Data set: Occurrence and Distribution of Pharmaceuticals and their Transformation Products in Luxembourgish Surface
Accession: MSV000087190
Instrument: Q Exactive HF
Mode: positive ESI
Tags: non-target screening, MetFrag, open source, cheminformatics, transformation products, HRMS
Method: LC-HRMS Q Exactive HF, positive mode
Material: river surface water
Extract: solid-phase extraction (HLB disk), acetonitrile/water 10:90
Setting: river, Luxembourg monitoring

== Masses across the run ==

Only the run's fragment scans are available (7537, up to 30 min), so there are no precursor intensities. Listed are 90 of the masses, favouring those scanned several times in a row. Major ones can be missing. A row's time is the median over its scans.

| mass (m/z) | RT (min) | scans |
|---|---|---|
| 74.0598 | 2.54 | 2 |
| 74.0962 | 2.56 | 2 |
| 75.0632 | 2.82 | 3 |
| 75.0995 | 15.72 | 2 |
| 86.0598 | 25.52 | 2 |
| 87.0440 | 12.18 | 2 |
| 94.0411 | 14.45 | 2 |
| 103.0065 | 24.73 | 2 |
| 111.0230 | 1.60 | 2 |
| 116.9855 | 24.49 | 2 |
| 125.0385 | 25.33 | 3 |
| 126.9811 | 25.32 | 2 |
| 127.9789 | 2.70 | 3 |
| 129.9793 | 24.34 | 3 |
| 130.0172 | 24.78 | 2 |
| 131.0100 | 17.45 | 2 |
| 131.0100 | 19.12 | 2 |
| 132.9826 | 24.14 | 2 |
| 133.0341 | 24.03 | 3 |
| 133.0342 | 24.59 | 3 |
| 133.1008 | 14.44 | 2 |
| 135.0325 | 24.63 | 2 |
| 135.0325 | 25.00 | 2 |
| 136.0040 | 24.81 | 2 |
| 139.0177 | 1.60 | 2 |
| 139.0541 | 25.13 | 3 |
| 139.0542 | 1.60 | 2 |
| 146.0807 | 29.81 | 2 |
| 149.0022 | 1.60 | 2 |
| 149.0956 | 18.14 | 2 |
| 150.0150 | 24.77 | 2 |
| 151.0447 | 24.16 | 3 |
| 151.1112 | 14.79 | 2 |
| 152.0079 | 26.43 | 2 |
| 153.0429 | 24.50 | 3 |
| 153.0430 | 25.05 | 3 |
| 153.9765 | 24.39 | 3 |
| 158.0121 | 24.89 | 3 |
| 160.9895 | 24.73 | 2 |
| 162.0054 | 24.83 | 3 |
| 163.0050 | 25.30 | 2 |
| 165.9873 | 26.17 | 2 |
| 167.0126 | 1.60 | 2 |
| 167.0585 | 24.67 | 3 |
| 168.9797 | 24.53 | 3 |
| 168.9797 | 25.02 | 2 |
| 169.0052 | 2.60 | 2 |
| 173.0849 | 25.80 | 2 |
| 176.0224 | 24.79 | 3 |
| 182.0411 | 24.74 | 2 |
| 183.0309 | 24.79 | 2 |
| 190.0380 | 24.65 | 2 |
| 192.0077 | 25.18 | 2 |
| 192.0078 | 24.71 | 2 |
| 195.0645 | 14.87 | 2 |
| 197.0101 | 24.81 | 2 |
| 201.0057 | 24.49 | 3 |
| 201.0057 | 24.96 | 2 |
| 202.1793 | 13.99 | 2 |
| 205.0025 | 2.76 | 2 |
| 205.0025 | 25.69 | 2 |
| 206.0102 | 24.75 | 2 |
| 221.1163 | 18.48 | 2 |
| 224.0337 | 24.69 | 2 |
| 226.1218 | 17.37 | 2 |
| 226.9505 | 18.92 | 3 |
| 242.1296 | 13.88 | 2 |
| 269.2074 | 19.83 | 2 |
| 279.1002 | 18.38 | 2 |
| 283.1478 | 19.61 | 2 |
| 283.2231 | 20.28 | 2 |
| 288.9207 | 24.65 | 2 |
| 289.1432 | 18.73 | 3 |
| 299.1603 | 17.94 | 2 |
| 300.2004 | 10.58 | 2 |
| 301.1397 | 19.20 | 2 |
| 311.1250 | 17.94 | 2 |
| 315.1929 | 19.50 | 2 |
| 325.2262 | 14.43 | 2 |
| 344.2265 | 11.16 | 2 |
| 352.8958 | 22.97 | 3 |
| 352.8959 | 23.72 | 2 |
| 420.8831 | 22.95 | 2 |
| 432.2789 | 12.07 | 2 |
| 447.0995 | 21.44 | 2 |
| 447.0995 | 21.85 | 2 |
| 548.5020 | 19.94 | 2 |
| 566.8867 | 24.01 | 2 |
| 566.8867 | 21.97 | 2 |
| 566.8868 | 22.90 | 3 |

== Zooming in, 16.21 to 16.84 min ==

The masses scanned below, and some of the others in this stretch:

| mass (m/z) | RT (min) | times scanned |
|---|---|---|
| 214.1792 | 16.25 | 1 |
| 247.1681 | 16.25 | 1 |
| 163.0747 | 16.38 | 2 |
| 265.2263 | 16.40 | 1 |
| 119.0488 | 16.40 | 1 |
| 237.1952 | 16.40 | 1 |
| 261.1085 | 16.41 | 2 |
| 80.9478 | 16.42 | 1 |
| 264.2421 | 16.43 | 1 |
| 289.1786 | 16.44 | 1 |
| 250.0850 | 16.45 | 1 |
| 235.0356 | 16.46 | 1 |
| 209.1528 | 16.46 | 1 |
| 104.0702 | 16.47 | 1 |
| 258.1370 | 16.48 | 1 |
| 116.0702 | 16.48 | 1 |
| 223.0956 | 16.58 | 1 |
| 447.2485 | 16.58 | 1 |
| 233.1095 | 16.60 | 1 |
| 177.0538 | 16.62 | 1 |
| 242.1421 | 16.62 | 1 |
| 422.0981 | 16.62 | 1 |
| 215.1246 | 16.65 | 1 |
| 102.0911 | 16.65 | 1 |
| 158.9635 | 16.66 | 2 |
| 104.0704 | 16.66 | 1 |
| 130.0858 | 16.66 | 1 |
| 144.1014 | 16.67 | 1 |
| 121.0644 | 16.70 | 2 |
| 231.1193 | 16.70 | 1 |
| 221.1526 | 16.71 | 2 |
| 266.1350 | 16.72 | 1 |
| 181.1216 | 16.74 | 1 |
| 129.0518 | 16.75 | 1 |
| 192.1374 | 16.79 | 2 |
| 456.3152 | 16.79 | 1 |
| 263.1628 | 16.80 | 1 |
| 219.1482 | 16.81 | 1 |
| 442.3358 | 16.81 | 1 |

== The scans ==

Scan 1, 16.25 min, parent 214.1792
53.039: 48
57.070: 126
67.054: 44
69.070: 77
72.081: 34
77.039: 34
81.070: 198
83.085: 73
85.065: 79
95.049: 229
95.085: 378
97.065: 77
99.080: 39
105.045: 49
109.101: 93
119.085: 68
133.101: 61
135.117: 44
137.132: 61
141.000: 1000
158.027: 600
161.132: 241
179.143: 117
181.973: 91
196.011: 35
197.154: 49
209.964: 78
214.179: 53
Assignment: Composition C12H24NO2+; not identified further.

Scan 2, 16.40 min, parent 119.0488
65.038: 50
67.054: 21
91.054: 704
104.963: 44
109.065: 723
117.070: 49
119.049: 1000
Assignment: Composition C8H7O+; not identified further.

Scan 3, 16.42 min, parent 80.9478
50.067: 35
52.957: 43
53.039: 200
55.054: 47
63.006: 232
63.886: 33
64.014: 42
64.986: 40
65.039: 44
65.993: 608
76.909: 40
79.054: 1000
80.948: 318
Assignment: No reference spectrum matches. No confident formula.

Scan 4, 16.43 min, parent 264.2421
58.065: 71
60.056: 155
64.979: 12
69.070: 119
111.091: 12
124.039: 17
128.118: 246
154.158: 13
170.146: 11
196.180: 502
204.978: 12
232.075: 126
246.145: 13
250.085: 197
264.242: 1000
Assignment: Ion C16H30N3+, likely [M+H]+ of C16H29N3; structure open.
Annotated peaks: 264.242 precursor; 196.180 C11H22N3+ (loss of C5H8); 128.118 C6H14N3+ (loss of C10H16); 69.070 C5H9+ (loss of C11H21N3); 58.065 C3H8N+
Chance of each structure for C16H29N3 [M+H]+: 0.15 1,2,3-tris(3-methylbut-2-enyl)guanidine, CC(C)=CCN=C(NCC=C(C)C)NCC=C(C)C; 0.04 CC(C)=CCNC(=N)N(CC=C(C)C)CC=C(C)C (in silico); 0.81 none of these

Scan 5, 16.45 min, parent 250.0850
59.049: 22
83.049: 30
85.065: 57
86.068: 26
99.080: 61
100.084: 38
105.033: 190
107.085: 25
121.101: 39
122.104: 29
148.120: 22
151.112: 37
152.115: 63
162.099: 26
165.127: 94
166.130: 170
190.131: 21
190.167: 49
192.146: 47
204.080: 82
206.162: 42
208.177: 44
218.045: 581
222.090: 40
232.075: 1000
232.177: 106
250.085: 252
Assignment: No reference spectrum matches. No confident formula. Neutral losses: H2O to 232.075. By mass alone: 99.080 C6H11O+, 85.065 C5H9O+.

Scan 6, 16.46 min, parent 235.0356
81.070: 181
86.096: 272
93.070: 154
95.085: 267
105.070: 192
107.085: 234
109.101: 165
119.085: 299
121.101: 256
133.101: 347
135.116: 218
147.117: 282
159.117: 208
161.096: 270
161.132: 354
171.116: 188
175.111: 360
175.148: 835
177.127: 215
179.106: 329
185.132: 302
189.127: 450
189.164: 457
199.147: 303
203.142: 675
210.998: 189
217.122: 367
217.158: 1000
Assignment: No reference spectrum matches. No confident formula. By mass alone: 95.085 C7H11+, 93.070 C7H9+, 81.070 C6H9+.

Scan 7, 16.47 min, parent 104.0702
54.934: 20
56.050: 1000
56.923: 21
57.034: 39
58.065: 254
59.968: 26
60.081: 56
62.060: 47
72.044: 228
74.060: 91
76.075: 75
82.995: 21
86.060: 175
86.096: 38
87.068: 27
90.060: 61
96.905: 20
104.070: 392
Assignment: Composition C4H10NO2+; not identified further.
Annotated peaks: 104.070 precursor; 86.060 C4H8NO+ (loss of H2O); 76.075 C3H10NO+ (loss of CO); 74.060 C3H8NO+ (loss of CH2O); 72.044 C3H6NO+ (loss of CH4O); 62.060 C2H8NO+ (loss of C2H2O); 60.081 C3H10N+ (loss of CO2); 58.065 C3H8N+ (loss of CH2O2); 56.050 C3H6N+ (loss of CH4O2)

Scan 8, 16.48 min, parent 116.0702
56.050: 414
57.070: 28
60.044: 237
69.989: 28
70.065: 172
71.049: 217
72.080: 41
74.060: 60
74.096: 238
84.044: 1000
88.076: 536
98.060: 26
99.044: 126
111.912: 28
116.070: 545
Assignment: Composition C5H10NO2+; not identified further.
Annotated peaks: 116.070 precursor; 99.044 C5H7O2+ (loss of NH3); 88.076 C4H10NO+ (loss of CO); 84.044 C4H6NO+ (loss of CH4O); 74.060 C3H8NO+ (loss of C2H2O); 72.080 C4H10N+ (loss of CO2); 71.049 C4H7O+ (loss of CH3NO); 70.065 C4H8N+ (loss of CH2O2); 60.044 C2H6NO+ (loss of C3H4O); 56.050 C3H6N+ (loss of C2H4O2)

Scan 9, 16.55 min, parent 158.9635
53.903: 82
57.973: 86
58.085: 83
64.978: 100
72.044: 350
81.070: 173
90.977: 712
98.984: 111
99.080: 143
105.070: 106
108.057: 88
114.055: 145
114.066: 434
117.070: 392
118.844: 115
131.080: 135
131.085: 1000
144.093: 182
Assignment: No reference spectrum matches. No confident formula.

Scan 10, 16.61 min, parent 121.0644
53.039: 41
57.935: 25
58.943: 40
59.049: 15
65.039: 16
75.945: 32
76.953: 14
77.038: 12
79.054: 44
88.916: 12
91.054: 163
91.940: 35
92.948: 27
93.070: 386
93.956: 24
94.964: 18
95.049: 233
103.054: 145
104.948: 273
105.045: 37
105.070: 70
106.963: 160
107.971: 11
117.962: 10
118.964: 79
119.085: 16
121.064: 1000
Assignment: Composition C8H9O+; not identified further.
Annotated peaks: 121.064 precursor; 103.054 C8H7+ (loss of H2O); 95.049 C6H7O+ (loss of C2H2); 93.070 C7H9+ (loss of CO); 91.054 C7H7+ (loss of CH2O); 79.054 C6H7+ (loss of C2H2O); 65.039 C5H5+ (loss of C3H4O); 53.039 C4H5+ (loss of C4H4O)

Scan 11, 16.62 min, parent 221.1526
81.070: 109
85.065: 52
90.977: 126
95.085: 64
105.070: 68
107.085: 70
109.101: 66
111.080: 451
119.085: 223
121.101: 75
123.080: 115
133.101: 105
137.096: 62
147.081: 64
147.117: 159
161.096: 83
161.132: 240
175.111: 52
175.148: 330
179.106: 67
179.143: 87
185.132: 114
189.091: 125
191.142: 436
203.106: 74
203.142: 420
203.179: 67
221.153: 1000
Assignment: Composition C14H21O2+; not identified further.
Annotated peaks: 221.153 precursor; 203.142 C14H19O+ (loss of H2O); 191.142 C13H19O+ (loss of CH2O); 185.132 C14H17+ (loss of 2 H2O); 179.143 C12H19O+ (loss of C2H2O); 179.106 C11H15O2+ (loss of C3H6); 175.148 C13H19+ (loss of CH2O2); 175.111 C12H15O+ (loss of C2H6O); 161.132 C12H17+ (loss of C2H4O2); 161.096 C11H13O+ (loss of C3H8O); 147.117 C11H15+ (loss of C3H6O2); 147.081 C10H11O+ (loss of C4H10O); 137.096 C9H13O+ (loss of C5H8O); 133.101 C10H13+ (loss of C4H8O2); 123.080 C8H11O+ (loss of C6H10O); 121.101 C9H13+ (loss of C5H8O2); 119.085 C9H11+ (loss of C5H10O2); 111.080 C7H11O+ (loss of C7H10O); 109.101 C8H13+ (loss of C6H8O2); 107.085 C8H11+ (loss of C6H10O2); 105.070 C8H9+ (loss of C6H12O2); 95.085 C7H11+ (loss of C7H10O2); 85.065 C5H9O+ (loss of C9H12O); 81.070 C6H9+ (loss of C8H12O2)

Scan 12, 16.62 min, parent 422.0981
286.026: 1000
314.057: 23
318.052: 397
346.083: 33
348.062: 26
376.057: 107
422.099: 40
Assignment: C20H20ClNO7, seen as [M+H]+. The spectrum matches O-Des[2-aminoethyl]-O-carboxymethyl dehydroamlodipine, CCOC(=O)c1c(COCC(=O)O)nc(C)c(C(=O)OC)c1-c1ccccc1Cl (MSI level 2).
Annotated peaks: 422.099 precursor; 376.057 C18H15ClNO6+ (loss of C2H6O); 348.062 C17H15ClNO5+ (loss of C3H6O2); 346.083 C18H17ClNO4+ (loss of C2H4O3); 318.052 C16H13ClNO4+ (loss of C4H8O3); 314.057 C17H13ClNO3+ (loss of C3H8O4); 286.026 C15H9ClNO3+ (loss of C5H12O4)

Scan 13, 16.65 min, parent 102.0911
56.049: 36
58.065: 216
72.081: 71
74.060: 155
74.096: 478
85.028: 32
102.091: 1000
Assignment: Composition C5H12NO+; not identified further.
Annotated peaks: 102.091 precursor; 74.096 C4H12N+ (loss of CO); 74.060 C3H8NO+ (loss of C2H4); 72.081 C4H10N+ (loss of CH2O); 58.065 C3H8N+ (loss of C2H4O); 56.049 C3H6N+ (loss of C2H6O)

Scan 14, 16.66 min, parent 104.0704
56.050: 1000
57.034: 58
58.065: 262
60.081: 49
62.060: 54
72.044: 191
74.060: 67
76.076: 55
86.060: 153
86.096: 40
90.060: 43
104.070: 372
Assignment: Composition C4H10NO2+; not identified further.
Annotated peaks: 104.070 precursor; 86.060 C4H8NO+ (loss of H2O); 76.076 C3H10NO+ (loss of CO); 74.060 C3H8NO+ (loss of CH2O); 72.044 C3H6NO+ (loss of CH4O); 62.060 C2H8NO+ (loss of C2H2O); 60.081 C3H10N+ (loss of CO2); 58.065 C3H8N+ (loss of CH2O2); 57.034 C3H5O+ (loss of CH5NO); 56.050 C3H6N+ (loss of CH4O2)

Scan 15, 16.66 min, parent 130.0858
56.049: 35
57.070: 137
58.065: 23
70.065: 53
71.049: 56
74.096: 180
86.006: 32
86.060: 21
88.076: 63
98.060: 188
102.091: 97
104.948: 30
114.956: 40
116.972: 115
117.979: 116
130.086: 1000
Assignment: Composition C6H12NO2+; not identified further.
Annotated peaks: 130.086 precursor; 102.091 C5H12NO+ (loss of CO); 98.060 C5H8NO+ (loss of CH4O); 88.076 C4H10NO+ (loss of C2H2O); 86.060 C4H8NO+ (loss of C2H4O); 74.096 C4H12N+ (loss of C2O2); 71.049 C4H7O+ (loss of C2H5NO); 70.065 C4H8N+ (loss of C2H4O2); 58.065 C3H8N+ (loss of C3H4O2); 57.070 C4H9+ (loss of C2H3NO2); 56.049 C3H6N+ (loss of C3H6O2)

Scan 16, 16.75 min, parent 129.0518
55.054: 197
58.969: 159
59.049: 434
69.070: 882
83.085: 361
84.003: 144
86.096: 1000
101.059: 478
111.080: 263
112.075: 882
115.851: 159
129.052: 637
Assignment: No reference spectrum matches. No confident formula. By mass alone: 59.049 C3H7O+.

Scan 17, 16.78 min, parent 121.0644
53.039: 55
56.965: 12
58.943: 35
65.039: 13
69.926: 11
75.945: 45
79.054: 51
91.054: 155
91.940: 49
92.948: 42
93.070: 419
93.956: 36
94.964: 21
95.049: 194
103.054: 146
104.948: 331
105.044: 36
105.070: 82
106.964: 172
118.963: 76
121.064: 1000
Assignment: Composition C8H9O+; not identified further.
Annotated peaks: 121.064 precursor; 103.054 C8H7+ (loss of H2O); 95.049 C6H7O+ (loss of C2H2); 93.070 C7H9+ (loss of CO); 91.054 C7H7+ (loss of CH2O); 79.054 C6H7+ (loss of C2H2O); 53.039 C4H5+ (loss of C4H4O)

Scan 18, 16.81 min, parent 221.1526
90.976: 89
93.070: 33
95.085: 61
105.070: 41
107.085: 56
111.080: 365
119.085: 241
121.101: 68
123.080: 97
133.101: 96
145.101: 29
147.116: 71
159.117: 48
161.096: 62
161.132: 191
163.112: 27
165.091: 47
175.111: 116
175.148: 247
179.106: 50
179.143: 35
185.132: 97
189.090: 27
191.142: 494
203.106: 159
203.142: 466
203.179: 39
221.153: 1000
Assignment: Composition C14H21O2+; not identified further.
Annotated peaks: 221.153 precursor; 203.142 C14H19O+ (loss of H2O); 191.142 C13H19O+ (loss of CH2O); 185.132 C14H17+ (loss of 2 H2O); 179.143 C12H19O+ (loss of C2H2O); 179.106 C11H15O2+ (loss of C3H6); 175.148 C13H19+ (loss of CH2O2); 175.111 C12H15O+ (loss of C2H6O); 165.091 C10H13O2+ (loss of C4H8); 163.112 C11H15O+ (loss of C3H6O); 161.132 C12H17+ (loss of C2H4O2); 161.096 C11H13O+ (loss of C3H8O); 159.117 C12H15+ (loss of C2H6O2); 147.116 C11H15+ (loss of C3H6O2); 145.101 C11H13+ (loss of C3H8O2); 133.101 C10H13+ (loss of C4H8O2); 123.080 C8H11O+ (loss of C6H10O); 121.101 C9H13+ (loss of C5H8O2); 119.085 C9H11+ (loss of C5H10O2); 111.080 C7H11O+ (loss of C7H10O); 107.085 C8H11+ (loss of C6H10O2); 105.070 C8H9+ (loss of C6H12O2); 95.085 C7H11+ (loss of C7H10O2); 93.070 C7H9+ (loss of C7H12O2)

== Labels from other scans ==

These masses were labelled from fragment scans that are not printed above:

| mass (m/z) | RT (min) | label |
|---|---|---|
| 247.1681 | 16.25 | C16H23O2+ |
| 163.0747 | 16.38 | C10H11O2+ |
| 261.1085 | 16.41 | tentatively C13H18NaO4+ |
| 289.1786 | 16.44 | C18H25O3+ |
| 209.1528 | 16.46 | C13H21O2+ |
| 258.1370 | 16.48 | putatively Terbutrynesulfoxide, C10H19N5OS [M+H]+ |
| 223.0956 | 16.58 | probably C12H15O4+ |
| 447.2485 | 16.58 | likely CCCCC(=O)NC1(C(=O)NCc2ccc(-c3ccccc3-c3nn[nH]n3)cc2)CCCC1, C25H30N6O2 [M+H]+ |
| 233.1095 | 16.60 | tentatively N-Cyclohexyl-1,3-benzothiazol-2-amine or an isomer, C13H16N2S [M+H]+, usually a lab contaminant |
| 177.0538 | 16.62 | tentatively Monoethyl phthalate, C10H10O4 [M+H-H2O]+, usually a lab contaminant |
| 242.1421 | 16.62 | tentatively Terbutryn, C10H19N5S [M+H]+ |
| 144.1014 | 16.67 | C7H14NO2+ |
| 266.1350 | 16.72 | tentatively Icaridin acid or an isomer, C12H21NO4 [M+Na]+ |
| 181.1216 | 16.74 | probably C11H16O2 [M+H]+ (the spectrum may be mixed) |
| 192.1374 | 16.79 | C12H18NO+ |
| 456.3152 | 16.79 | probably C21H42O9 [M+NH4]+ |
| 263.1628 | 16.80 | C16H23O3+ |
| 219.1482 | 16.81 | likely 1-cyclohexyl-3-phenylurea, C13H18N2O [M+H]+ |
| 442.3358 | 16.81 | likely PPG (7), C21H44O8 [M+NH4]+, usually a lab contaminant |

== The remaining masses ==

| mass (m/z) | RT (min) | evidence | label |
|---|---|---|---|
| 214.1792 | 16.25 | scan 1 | probably C12H24NO2+ |
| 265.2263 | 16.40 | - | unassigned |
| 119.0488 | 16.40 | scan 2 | probably C8H7O+ |
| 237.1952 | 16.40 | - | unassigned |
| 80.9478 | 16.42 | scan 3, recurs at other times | unassigned (perhaps background, or a peak's tail) |
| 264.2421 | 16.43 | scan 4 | probably C16H29N3 [M+H]+ |
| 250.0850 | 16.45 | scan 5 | unassigned |
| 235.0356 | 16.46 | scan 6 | unassigned |
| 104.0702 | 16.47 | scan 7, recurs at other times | C4H10NO2+ (perhaps background, or a peak's tail) |
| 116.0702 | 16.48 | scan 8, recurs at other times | C5H10NO2+ (perhaps background, or a peak's tail) |
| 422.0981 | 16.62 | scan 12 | putatively O-Des[2-aminoethyl]-O-carboxymethyl dehydroamlodipine, C20H20ClNO7 [M+H]+ |
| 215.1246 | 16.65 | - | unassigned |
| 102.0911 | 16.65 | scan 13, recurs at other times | C5H12NO+ (perhaps background, or a peak's tail) |
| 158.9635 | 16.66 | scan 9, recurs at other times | unassigned (perhaps background, or a peak's tail) |
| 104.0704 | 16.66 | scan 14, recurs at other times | C4H10NO2+ (perhaps background, or a peak's tail) |
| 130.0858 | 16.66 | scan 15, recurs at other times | C6H12NO2+ (perhaps background, or a peak's tail) |
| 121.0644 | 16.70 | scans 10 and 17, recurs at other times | C8H9O+ (perhaps background, or a peak's tail) |
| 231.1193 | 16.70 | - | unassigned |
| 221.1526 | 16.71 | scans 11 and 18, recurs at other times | C14H21O2+ (perhaps background, or a peak's tail) |
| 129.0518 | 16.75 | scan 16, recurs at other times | unassigned (perhaps background, or a peak's tail) |